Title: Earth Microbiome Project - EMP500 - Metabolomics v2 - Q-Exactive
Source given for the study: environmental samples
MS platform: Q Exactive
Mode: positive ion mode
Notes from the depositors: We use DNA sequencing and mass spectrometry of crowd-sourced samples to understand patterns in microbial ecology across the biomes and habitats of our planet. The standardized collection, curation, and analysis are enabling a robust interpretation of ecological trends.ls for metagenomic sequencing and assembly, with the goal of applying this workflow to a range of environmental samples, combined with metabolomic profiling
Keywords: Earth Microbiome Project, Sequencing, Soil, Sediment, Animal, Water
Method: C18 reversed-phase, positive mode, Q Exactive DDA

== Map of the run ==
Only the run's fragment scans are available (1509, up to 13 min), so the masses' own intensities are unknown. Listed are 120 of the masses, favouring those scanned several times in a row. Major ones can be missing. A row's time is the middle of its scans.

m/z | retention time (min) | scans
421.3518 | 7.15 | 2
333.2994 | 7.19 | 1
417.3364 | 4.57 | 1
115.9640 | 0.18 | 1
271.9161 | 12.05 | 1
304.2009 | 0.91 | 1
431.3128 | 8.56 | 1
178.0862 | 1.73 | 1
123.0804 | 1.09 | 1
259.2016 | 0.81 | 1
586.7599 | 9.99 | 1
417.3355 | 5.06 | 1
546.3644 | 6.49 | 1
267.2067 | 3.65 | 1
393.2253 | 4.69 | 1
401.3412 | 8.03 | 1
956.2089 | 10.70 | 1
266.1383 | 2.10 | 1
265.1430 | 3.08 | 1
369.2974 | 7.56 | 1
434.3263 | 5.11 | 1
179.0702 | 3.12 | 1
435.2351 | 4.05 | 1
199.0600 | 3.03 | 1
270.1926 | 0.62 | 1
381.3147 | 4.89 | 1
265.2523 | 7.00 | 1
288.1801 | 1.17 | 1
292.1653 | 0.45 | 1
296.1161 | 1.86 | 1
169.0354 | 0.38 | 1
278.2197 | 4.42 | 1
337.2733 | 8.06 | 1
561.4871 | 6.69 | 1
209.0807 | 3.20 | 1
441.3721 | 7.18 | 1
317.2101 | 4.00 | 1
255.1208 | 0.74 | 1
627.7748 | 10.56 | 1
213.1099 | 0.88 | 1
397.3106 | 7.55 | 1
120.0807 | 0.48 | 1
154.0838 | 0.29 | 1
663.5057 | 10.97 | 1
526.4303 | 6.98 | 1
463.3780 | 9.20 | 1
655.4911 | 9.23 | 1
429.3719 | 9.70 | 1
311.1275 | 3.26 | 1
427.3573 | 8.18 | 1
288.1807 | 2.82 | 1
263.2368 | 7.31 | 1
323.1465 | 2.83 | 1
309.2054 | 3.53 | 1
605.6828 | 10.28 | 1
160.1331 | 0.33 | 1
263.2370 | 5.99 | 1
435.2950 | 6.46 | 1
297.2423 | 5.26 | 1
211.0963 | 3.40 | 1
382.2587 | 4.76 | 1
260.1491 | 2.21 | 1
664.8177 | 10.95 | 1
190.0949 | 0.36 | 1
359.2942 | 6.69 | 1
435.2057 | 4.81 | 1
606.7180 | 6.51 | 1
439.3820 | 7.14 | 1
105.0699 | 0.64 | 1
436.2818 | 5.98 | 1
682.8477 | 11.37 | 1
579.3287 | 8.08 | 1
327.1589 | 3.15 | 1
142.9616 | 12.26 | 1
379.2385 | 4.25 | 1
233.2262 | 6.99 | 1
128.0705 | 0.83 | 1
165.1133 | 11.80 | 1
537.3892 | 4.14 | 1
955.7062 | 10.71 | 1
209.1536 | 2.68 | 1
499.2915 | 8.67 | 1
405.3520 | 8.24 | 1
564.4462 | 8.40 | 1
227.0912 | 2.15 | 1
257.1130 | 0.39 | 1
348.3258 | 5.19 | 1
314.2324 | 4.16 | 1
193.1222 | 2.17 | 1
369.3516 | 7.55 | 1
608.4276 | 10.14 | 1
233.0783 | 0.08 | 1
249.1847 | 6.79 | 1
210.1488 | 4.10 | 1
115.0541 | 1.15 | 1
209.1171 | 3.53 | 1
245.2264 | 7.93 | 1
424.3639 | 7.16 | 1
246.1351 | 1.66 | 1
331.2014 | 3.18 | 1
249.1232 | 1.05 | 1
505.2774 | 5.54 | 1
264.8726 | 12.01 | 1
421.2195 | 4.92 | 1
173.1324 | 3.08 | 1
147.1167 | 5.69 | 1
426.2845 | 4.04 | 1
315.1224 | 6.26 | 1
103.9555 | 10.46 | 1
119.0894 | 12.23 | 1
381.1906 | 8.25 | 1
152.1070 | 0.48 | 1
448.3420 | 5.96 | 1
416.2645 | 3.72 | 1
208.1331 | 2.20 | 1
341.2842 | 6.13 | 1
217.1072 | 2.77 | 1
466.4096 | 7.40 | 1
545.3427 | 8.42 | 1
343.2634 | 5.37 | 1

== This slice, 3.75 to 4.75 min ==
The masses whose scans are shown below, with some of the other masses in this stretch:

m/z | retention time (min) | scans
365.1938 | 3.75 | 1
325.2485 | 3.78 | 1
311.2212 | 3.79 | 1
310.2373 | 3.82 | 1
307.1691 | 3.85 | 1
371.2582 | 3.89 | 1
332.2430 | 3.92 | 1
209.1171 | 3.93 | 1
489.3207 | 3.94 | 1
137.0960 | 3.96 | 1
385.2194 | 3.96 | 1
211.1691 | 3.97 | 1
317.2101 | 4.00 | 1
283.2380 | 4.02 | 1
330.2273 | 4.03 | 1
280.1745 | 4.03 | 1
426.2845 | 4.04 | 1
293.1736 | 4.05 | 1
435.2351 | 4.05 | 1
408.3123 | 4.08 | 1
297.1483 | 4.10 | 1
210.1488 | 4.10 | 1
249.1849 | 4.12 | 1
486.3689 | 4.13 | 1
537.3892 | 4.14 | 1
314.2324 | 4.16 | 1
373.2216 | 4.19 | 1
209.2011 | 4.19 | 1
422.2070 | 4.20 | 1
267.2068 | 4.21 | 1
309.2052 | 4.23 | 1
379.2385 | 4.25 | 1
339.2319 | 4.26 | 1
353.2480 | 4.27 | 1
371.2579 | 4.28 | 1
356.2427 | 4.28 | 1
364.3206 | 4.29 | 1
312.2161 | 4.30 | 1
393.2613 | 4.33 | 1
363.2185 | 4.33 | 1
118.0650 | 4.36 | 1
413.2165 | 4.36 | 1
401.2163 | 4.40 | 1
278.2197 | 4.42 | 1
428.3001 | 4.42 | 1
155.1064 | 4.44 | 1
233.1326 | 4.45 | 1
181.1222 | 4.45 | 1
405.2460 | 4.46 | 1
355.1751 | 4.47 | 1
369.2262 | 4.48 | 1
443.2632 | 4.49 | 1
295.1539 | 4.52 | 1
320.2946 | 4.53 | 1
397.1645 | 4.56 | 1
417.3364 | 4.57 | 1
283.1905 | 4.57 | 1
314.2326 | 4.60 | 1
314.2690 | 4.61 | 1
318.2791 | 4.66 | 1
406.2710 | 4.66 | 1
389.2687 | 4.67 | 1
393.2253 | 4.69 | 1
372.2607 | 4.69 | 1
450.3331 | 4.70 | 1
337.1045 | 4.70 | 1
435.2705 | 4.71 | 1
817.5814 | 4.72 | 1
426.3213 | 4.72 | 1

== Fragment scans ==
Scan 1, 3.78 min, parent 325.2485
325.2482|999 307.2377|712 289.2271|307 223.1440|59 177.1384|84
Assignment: Likely formula C18H32N2O3 ([M+H]+, ion C18H33N2O3+). Confidence 0.91.
Peak formulas, by exact mass:
- 177.1384 = C11H17N2+
- 223.1440 = C12H19N2O2+
- 289.2271 = C18H29N2O+
- 307.2377 = C18H31N2O2+
- 325.2482 = C18H33N2O3+ (precursor)

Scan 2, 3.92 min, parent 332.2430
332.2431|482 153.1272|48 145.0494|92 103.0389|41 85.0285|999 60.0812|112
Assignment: Fragments are those of a acylcarnitine. Mass fits CAR 10:0;O, C17H33NO5, as [M+H]+.
Peak formulas, by exact mass:
- 60.0812 = C3H10N+
- 85.0285 = C4H5O2+
- 103.0389 = C4H7O3+
- 145.0494 = C6H9O4+
- 153.1272 = C10H17O+
- 332.2431 = C17H34NO5+ (precursor)

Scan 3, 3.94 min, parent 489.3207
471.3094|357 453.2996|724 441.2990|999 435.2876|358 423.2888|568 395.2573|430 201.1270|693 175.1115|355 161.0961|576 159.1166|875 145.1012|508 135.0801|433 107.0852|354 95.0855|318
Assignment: The ion is C29H45O6+. Confidence 1.00.
Peak formulas, by exact mass:
- 95.0855 = C7H11+
- 107.0852 = C8H11+
- 135.0801 = C9H11O+
- 145.1012 = C11H13+
- 159.1166 = C12H15+
- 161.0961 = C11H13O+
- 175.1115 = C12H15O+
- 201.1270 = C14H17O+
- 395.2573 = C26H35O3+
- 423.2888 = C28H39O3+
- 441.2990 = C28H41O4+
- 453.2996 = C29H41O4+
- 471.3094 = C29H43O5+

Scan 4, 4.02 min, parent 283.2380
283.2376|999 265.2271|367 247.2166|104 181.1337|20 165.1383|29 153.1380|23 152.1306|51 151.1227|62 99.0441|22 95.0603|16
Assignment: The ion is C16H31N2O2+. Confidence 0.99.
Peak formulas, by exact mass:
- 95.0603 = C5H7N2+
- 99.0441 = C5H7O2+
- 151.1227 = C9H15N2+
- 153.1380 = C9H17N2+
- 165.1383 = C10H17N2+
- 181.1337 = C10H17N2O+
- 247.2166 = C16H27N2+
- 265.2271 = C16H29N2O+
- 283.2376 = C16H31N2O2+ (precursor)

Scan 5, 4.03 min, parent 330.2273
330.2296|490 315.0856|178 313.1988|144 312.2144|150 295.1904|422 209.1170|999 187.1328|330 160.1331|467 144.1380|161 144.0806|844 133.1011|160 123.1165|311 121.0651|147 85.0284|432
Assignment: Lipid: CAR 10:1;O (C17H31NO5, [M+H]+).
Peak formulas, by exact mass:
- 85.0284 = C4H5O2+
- 121.0651 = C8H9O+
- 123.1165 = C9H15+
- 133.1011 = C10H13+
- 144.0806 = C10H10N+
- 144.1380 = C8H18NO+
- 160.1331 = C8H18NO2+
- 187.1328 = C10H19O3+
- 295.1904 = C17H27O4+
- 330.2296 = C17H32NO5+ (precursor)

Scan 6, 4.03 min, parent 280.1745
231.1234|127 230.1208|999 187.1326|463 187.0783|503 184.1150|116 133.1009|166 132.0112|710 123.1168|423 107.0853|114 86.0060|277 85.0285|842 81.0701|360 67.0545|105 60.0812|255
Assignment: Small ions: 133.1009 C10H13+, 123.1168 C9H15+, 107.0853 C8H11+, 81.0701 C6H9+, 67.0545 C5H7+, 60.0812 C3H10N+.

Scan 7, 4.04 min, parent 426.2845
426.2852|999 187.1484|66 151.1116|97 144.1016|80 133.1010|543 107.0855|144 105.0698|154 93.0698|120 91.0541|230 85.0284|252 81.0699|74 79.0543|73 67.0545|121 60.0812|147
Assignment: Fragments are those of a acylcarnitine. Mass fits CAR 16:3;O2, C23H39NO6, as [M+H]+.
Peak formulas, by exact mass:
- 60.0812 = C3H10N+
- 67.0545 = C5H7+
- 79.0543 = C6H7+
- 81.0699 = C6H9+
- 85.0284 = C4H5O2+
- 91.0541 = C7H7+
- 93.0698 = C7H9+
- 105.0698 = C8H9+
- 107.0855 = C8H11+
- 133.1010 = C10H13+
- 144.1016 = C7H14NO2+
- 151.1116 = C10H15O+
- 187.1484 = C14H19+
- 426.2852 = C23H40NO6+ (precursor)

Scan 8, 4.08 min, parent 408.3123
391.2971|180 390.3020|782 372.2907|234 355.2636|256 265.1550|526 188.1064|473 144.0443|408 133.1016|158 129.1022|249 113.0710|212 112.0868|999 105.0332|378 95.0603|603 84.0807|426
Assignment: Mass differences fit H2O to 390.3020, 2 H2O to 372.2907. Small ions: 133.1016 C10H13+, 129.1022 C6H13N2O+, 113.0710 C5H9N2O+, 112.0868 C5H10N3+, 95.0603 C5H7N2+, 84.0807 C5H10N+. Possible markers: 84.0807 (lysine or pipecolate immonium).

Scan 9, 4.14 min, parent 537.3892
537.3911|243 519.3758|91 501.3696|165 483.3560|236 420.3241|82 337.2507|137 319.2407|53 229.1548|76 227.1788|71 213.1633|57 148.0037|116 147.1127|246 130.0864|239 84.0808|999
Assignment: [M+H]+ of Lys-CA (C30H52N2O6); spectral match. CC(CCC(=O)NC(CCCCN)C(=O)O)C1CCC2C3C(O)CC4CC(O)CCC4(C)C3CC(O)C12C Alternative with the same formula: Lys-bMCA (CC(CCC(=O)NC(CCCCN)C(=O)O)C1CCC2C3C(O)C(O)C4CC(O)CCC4(C)C3CCC12C).
Peak formulas, by exact mass:
- 84.0808 = C5H10N+
- 130.0864 = C6H12NO2+
- 147.1127 = C6H15N2O2+
- 213.1633 = C16H21+
- 227.1788 = C17H23+
- 229.1548 = C11H21N2O3+
- 483.3560 = C27H49NO6+•
- 501.3696 = C30H49N2O4+
- 537.3911 = C30H53N2O6+ (precursor)

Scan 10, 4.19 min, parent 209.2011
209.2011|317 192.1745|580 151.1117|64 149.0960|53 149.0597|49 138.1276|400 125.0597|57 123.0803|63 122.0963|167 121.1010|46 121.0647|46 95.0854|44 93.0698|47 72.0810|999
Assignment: Likely formula C13H24N2 ([M+H]+, ion C13H25N2+). Confidence 0.93.
Peak formulas, by exact mass:
- 72.0810 = C4H10N+
- 93.0698 = C7H9+
- 95.0854 = C7H11+
- 121.1010 = C9H13+
- 122.0963 = C8H12N+
- 138.1276 = C9H16N+
- 192.1745 = C13H22N+
- 209.2011 = C13H25N2+ (precursor)

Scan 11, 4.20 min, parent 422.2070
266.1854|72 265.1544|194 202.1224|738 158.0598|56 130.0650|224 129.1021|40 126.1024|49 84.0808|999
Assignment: Likely formula C24H27N3O4 ([M+H]+, ion C24H28N3O4+). Confidence 0.99.
Peak formulas, by exact mass:
- 84.0808 = C5H10N+
- 126.1024 = C6H12N3+
- 129.1021 = C6H13N2O+
- 130.0650 = C9H8N+
- 158.0598 = C10H8NO+
- 202.1224 = C13H16NO+
- 265.1544 = C14H21N2O3+
Chance of each structure for C24H27N3O4 [M+H]+:
- O=C(Cc1ccccc1)NCCCCC(NC(=O)Cc1c[nH]c2ccccc12)C(=O)O (in silico), p=18%
- something else, p=82%

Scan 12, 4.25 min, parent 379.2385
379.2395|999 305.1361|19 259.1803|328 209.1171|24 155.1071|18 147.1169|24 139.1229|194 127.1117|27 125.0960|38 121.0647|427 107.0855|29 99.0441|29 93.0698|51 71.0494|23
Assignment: Likely formula C24H30N2O2 ([M+H]+, ion C24H31N2O2+). Confidence 0.71.
Peak formulas, by exact mass:
- 71.0494 = C4H7O+
- 93.0698 = C7H9+
- 99.0441 = C5H7O2+
- 107.0855 = C8H11+
- 121.0647 = C8H9O+
- 125.0960 = C8H13O+
- 127.1117 = C8H15O+
- 139.1229 = C8H15N2+
- 147.1169 = C11H15+
- 155.1071 = C9H15O2+
- 259.1803 = C16H23N2O+
- 379.2395 = C24H31N2O2+ (precursor)

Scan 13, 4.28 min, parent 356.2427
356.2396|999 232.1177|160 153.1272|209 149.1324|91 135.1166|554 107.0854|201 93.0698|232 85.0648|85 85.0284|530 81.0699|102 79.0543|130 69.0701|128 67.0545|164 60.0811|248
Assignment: [M+H]+ of CAR 12:2;O, C19H33NO5 (rule-based lipid annotation).
Peak formulas, by exact mass:
- 60.0811 = C3H10N+
- 67.0545 = C5H7+
- 69.0701 = C5H9+
- 79.0543 = C6H7+
- 81.0699 = C6H9+
- 85.0284 = C4H5O2+
- 85.0648 = C5H9O+
- 93.0698 = C7H9+
- 107.0854 = C8H11+
- 135.1166 = C10H15+
- 149.1324 = C11H17+
- 153.1272 = C10H17O+
- 232.1177 = C10H18NO5+
- 356.2396 = C19H34NO5+ (precursor)

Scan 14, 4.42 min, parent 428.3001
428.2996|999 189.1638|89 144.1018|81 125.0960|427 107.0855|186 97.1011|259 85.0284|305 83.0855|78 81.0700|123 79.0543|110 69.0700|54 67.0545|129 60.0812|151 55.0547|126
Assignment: [M+H]+ of CAR 16:2;O2, C23H41NO6 (rule-based lipid annotation). Only the carbons, unsaturation and extra oxygens of the chain are known.
Peak formulas, by exact mass:
- 55.0547 = C4H7+
- 60.0812 = C3H10N+
- 67.0545 = C5H7+
- 69.0700 = C5H9+
- 79.0543 = C6H7+
- 81.0700 = C6H9+
- 83.0855 = C6H11+
- 85.0284 = C4H5O2+
- 97.1011 = C7H13+
- 107.0855 = C8H11+
- 125.0960 = C8H13O+
- 144.1018 = C7H14NO2+
- 189.1638 = C14H21+
- 428.2996 = C23H42NO6+ (precursor)

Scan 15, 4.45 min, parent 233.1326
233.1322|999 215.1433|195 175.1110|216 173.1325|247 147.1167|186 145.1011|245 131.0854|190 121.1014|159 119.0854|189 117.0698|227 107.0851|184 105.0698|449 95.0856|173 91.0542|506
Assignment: The ion is C18H17+. Confidence 1.00.
Peak formulas, by exact mass:
- 91.0542 = C7H7+
- 95.0856 = C7H11+
- 105.0698 = C8H9+
- 107.0851 = C8H11+
- 117.0698 = C9H9+
- 119.0854 = C9H11+
- 131.0854 = C10H11+
- 145.1011 = C11H13+
- 233.1322 = C18H17+ (precursor)

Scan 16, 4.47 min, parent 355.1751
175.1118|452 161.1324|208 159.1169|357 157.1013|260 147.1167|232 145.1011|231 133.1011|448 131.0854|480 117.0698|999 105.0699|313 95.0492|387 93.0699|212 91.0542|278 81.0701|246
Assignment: Likely formula C18H26O7 ([M+H]+, ion C18H27O7+). Confidence 0.92.
Peak formulas, by exact mass:
- 81.0701 = C6H9+
- 91.0542 = C7H7+
- 93.0699 = C7H9+
- 95.0492 = C6H7O+
- 105.0699 = C8H9+
- 117.0698 = C9H9+
- 131.0854 = C10H11+
- 133.1011 = C10H13+
- 145.1011 = C11H13+
- 147.1167 = C11H15+
- 157.1013 = C12H13+
- 159.1169 = C12H15+
- 161.1324 = C12H17+
- 175.1118 = C12H15O+

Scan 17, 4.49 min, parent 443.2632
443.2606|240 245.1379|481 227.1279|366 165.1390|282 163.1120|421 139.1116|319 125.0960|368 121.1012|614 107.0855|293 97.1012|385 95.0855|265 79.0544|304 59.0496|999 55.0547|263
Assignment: Best ion formula, uncertain: C23H39O8+. Another ion of the same compound would help confirm this. Confidence 0.68.
Peak formulas, by exact mass:
- 55.0547 = C4H7+
- 59.0496 = C3H7O+
- 79.0544 = C6H7+
- 95.0855 = C7H11+
- 97.1012 = C7H13+
- 107.0855 = C8H11+
- 121.1012 = C9H13+
- 125.0960 = C8H13O+
- 139.1116 = C9H15O+
- 163.1120 = C11H15O+
- 227.1279 = C12H19O4+
- 245.1379 = C12H21O5+
- 443.2606 = C23H39O8+ (precursor)

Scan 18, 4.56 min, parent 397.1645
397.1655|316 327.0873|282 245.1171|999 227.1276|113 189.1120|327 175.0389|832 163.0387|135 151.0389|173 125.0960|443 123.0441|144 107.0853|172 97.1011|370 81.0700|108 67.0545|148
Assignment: Best ion formula, uncertain: C23H25O6+. Confidence 0.56.
Peak formulas, by exact mass:
- 67.0545 = C5H7+
- 81.0700 = C6H9+
- 97.1011 = C7H13+
- 107.0853 = C8H11+
- 123.0441 = C7H7O2+
- 125.0960 = C8H13O+
- 151.0389 = C8H7O3+
- 163.0387 = C9H7O3+
- 175.0389 = C10H7O3+
- 189.1120 = C9H17O4+
- 227.1276 = C12H19O4+
- 245.1171 = C15H17O3+
- 397.1655 = C23H25O6+ (precursor)

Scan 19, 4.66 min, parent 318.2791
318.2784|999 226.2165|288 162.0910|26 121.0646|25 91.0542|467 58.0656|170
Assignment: The ion is C21H36NO+. Confidence 1.00. Likely class: Benzene and substituted derivatives.
Peak formulas, by exact mass:
- 58.0656 = C3H8N+
- 91.0542 = C7H7+
- 121.0646 = C8H9O+
- 162.0910 = C10H12NO+
- 226.2165 = C14H28NO+
- 318.2784 = C21H36NO+ (precursor)

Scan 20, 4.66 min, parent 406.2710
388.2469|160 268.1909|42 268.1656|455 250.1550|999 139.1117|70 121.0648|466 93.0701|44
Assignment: Small ions: 139.1117 C9H15O+, 121.0648 C8H9O+.

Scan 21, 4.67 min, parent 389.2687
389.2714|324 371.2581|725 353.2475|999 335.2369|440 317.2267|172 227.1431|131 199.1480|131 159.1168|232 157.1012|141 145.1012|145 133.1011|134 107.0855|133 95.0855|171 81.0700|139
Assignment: Likely formula C24H40O6 ([M+H-2H2O]+, ion C24H37O4+). Confidence 0.84. Likely class: Steroids and steroid derivatives.
Peak formulas, by exact mass:
- 81.0700 = C6H9+
- 95.0855 = C7H11+
- 107.0855 = C8H11+
- 133.1011 = C10H13+
- 145.1012 = C11H13+
- 157.1012 = C12H13+
- 159.1168 = C12H15+
- 199.1480 = C15H19+
- 227.1431 = C16H19O+
- 317.2267 = C24H29+
- 335.2369 = C24H31O+
- 353.2475 = C24H33O2+
- 371.2581 = C24H35O3+
- 389.2714 = C24H37O4+ (precursor)
Chance of each structure:
- 3beta,7alpha,12alpha-Trihydroxychol-5-en-24-oic Acid, CC(CCC(=O)O)C1CCC2C3C(O)C=C4CC(O)CCC4(C)C3CC(O)C12C as [M+H-H2O]+, p=11%
- CC(CCC(=O)O)C1CCC2C3C(O)C(O)C4CC(O)CCC4(C)C3CC(O)C12C as [M+H-2H2O]+, p=5%
- CC(CCC(=O)O)C1CCC2C3C(=O)C(O)C4CC(O)CCC4(C)C3CCC12C as [M+H-H2O]+, p=4%
- something else, p=80%

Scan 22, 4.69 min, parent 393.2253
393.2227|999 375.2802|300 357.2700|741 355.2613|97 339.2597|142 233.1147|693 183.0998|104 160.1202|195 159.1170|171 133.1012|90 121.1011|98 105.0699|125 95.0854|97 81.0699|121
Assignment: Small ions: 159.1170 C12H15+, 133.1012 C10H13+, 121.1011 C9H13+, 105.0699 C8H9+, 95.0854 C7H11+, 81.0699 C6H9+.

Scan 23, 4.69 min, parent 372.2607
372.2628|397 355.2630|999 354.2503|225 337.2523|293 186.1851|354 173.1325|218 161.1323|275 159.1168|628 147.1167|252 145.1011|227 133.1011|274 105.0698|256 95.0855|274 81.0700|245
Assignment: Mass differences fit H2O to 354.2503. Small ions: 173.1325 C13H17+, 161.1323 C12H17+, 159.1168 C12H15+, 147.1167 C11H15+, 145.1011 C11H13+, 133.1011 C10H13+, 105.0698 C8H9+, 95.0855 C7H11+, 81.0700 C6H9+.

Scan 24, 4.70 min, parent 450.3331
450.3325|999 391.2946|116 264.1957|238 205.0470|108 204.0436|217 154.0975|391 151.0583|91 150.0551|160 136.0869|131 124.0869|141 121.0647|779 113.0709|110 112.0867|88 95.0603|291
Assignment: Best ion formula, uncertain: C25H44N3O4+. A better scan would help confirm this. Confidence 0.61.
Peak formulas, by exact mass:
- 95.0603 = C5H7N2+
- 112.0867 = C5H10N3+
- 113.0709 = C5H9N2O+
- 121.0647 = C8H9O+
- 124.0869 = C6H10N3+
- 136.0869 = C7H10N3+
- 150.0551 = C8H8NO2+
- 154.0975 = C7H12N3O+
- 264.1957 = C16H26NO2+
- 391.2946 = C23H39N2O3+
- 450.3325 = C25H44N3O4+ (precursor)

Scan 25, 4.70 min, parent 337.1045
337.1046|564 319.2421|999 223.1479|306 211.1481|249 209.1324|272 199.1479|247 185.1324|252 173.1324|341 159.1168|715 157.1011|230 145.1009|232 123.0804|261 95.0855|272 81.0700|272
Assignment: Likely formula C18H18O5 ([M+Na]+, ion C18H18NaO5+). Another ion of the same compound would help confirm this. Confidence 0.92.
Peak formulas, by exact mass:
- 81.0700 = C6H9+
- 95.0855 = C7H11+
- 123.0804 = C8H11O+
- 145.1009 = C11H13+
- 157.1011 = C12H13+
- 159.1168 = C12H15+
- 185.1324 = C14H17+
- 209.1324 = C16H17+
- 337.1046 = C18H18NaO5+ (precursor)

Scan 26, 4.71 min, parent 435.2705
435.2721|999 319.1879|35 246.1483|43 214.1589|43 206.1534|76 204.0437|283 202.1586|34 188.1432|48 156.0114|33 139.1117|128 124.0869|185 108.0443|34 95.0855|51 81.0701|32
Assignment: Small ions: 139.1117 C9H15O+, 124.0869 C6H10N3+, 108.0443 C6H6NO+, 95.0855 C7H11+, 81.0701 C6H9+. Formula candidates: C21H35N6O4+ 0.39.

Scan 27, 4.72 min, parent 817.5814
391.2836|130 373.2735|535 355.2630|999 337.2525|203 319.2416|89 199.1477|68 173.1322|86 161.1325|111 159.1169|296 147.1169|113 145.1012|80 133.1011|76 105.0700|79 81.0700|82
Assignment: The ion is C48H81O10+. Confidence 1.00.
Peak formulas, by exact mass:
- 81.0700 = C6H9+
- 105.0700 = C8H9+
- 133.1011 = C10H13+
- 145.1012 = C11H13+
- 147.1169 = C11H15+
- 159.1169 = C12H15+
- 161.1325 = C12H17+
- 173.1322 = C13H17+
- 199.1477 = C15H19+
- 319.2416 = C24H31+
- 337.2525 = C24H33O+
- 355.2630 = C24H35O2+
- 373.2735 = C24H37O3+
- 391.2836 = C24H39O4+

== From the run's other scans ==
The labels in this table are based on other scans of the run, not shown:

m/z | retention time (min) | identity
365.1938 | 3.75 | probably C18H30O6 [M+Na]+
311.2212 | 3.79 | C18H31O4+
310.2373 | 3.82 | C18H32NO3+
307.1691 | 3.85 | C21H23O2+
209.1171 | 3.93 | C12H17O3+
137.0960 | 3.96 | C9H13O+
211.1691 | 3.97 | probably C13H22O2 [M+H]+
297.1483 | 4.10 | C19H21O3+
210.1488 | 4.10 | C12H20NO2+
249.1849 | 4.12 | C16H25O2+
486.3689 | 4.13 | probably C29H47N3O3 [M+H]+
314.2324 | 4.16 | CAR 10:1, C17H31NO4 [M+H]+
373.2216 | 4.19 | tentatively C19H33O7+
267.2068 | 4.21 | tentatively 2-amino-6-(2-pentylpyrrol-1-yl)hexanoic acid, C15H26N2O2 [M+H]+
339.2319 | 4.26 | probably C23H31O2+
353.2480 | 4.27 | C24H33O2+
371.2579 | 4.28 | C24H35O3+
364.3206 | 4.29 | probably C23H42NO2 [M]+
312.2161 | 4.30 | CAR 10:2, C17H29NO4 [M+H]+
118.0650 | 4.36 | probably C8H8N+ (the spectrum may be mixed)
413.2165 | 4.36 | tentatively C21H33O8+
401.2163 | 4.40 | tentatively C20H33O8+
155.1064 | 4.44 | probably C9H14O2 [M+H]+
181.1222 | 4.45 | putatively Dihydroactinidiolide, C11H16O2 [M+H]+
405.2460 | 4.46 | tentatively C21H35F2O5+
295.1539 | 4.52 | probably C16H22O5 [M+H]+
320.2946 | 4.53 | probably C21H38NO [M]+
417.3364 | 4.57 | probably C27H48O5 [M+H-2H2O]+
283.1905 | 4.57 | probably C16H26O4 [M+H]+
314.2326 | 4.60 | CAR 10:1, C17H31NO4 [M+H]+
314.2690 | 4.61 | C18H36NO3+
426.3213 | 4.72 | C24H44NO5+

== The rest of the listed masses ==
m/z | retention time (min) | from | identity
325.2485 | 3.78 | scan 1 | probably C18H32N2O3 [M+H]+
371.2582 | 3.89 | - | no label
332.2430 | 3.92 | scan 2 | CAR 10:0;O, C17H33NO5 [M+H]+
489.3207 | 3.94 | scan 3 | C29H45O6+
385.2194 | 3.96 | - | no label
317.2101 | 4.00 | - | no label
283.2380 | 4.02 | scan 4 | C16H31N2O2+
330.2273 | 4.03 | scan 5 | CAR 10:1;O, C17H31NO5 [M+H]+
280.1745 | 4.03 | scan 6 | no label
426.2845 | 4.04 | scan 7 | CAR 16:3;O2, C23H39NO6 [M+H]+
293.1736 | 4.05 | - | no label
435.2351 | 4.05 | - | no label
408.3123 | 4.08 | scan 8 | no label
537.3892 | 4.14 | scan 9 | putatively Lys-CA or an isomer, C30H52N2O6 [M+H]+
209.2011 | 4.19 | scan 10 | probably C13H24N2 [M+H]+
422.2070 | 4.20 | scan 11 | probably C24H27N3O4 [M+H]+
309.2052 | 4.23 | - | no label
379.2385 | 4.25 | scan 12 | probably C24H30N2O2 [M+H]+
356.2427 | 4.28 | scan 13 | CAR 12:2;O, C19H33NO5 [M+H]+
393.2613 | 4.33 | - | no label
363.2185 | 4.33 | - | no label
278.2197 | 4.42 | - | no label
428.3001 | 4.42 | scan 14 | CAR 16:2;O2, C23H41NO6 [M+H]+
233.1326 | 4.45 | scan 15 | C18H17+
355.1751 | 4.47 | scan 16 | probably C18H26O7 [M+H]+
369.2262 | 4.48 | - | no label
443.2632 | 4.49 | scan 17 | tentatively C23H39O8+
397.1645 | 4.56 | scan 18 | tentatively C23H25O6+
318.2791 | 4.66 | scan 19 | C21H36NO+
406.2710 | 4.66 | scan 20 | no label
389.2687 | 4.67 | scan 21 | probably C24H40O6 [M+H-2H2O]+
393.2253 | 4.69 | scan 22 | no label
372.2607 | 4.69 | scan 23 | no label
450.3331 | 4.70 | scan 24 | tentatively C25H44N3O4+
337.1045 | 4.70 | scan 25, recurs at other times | probably C18H18O5 [M+Na]+ (perhaps background, or a peak's tail)
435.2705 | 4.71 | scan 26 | no label
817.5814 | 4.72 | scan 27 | C48H81O10+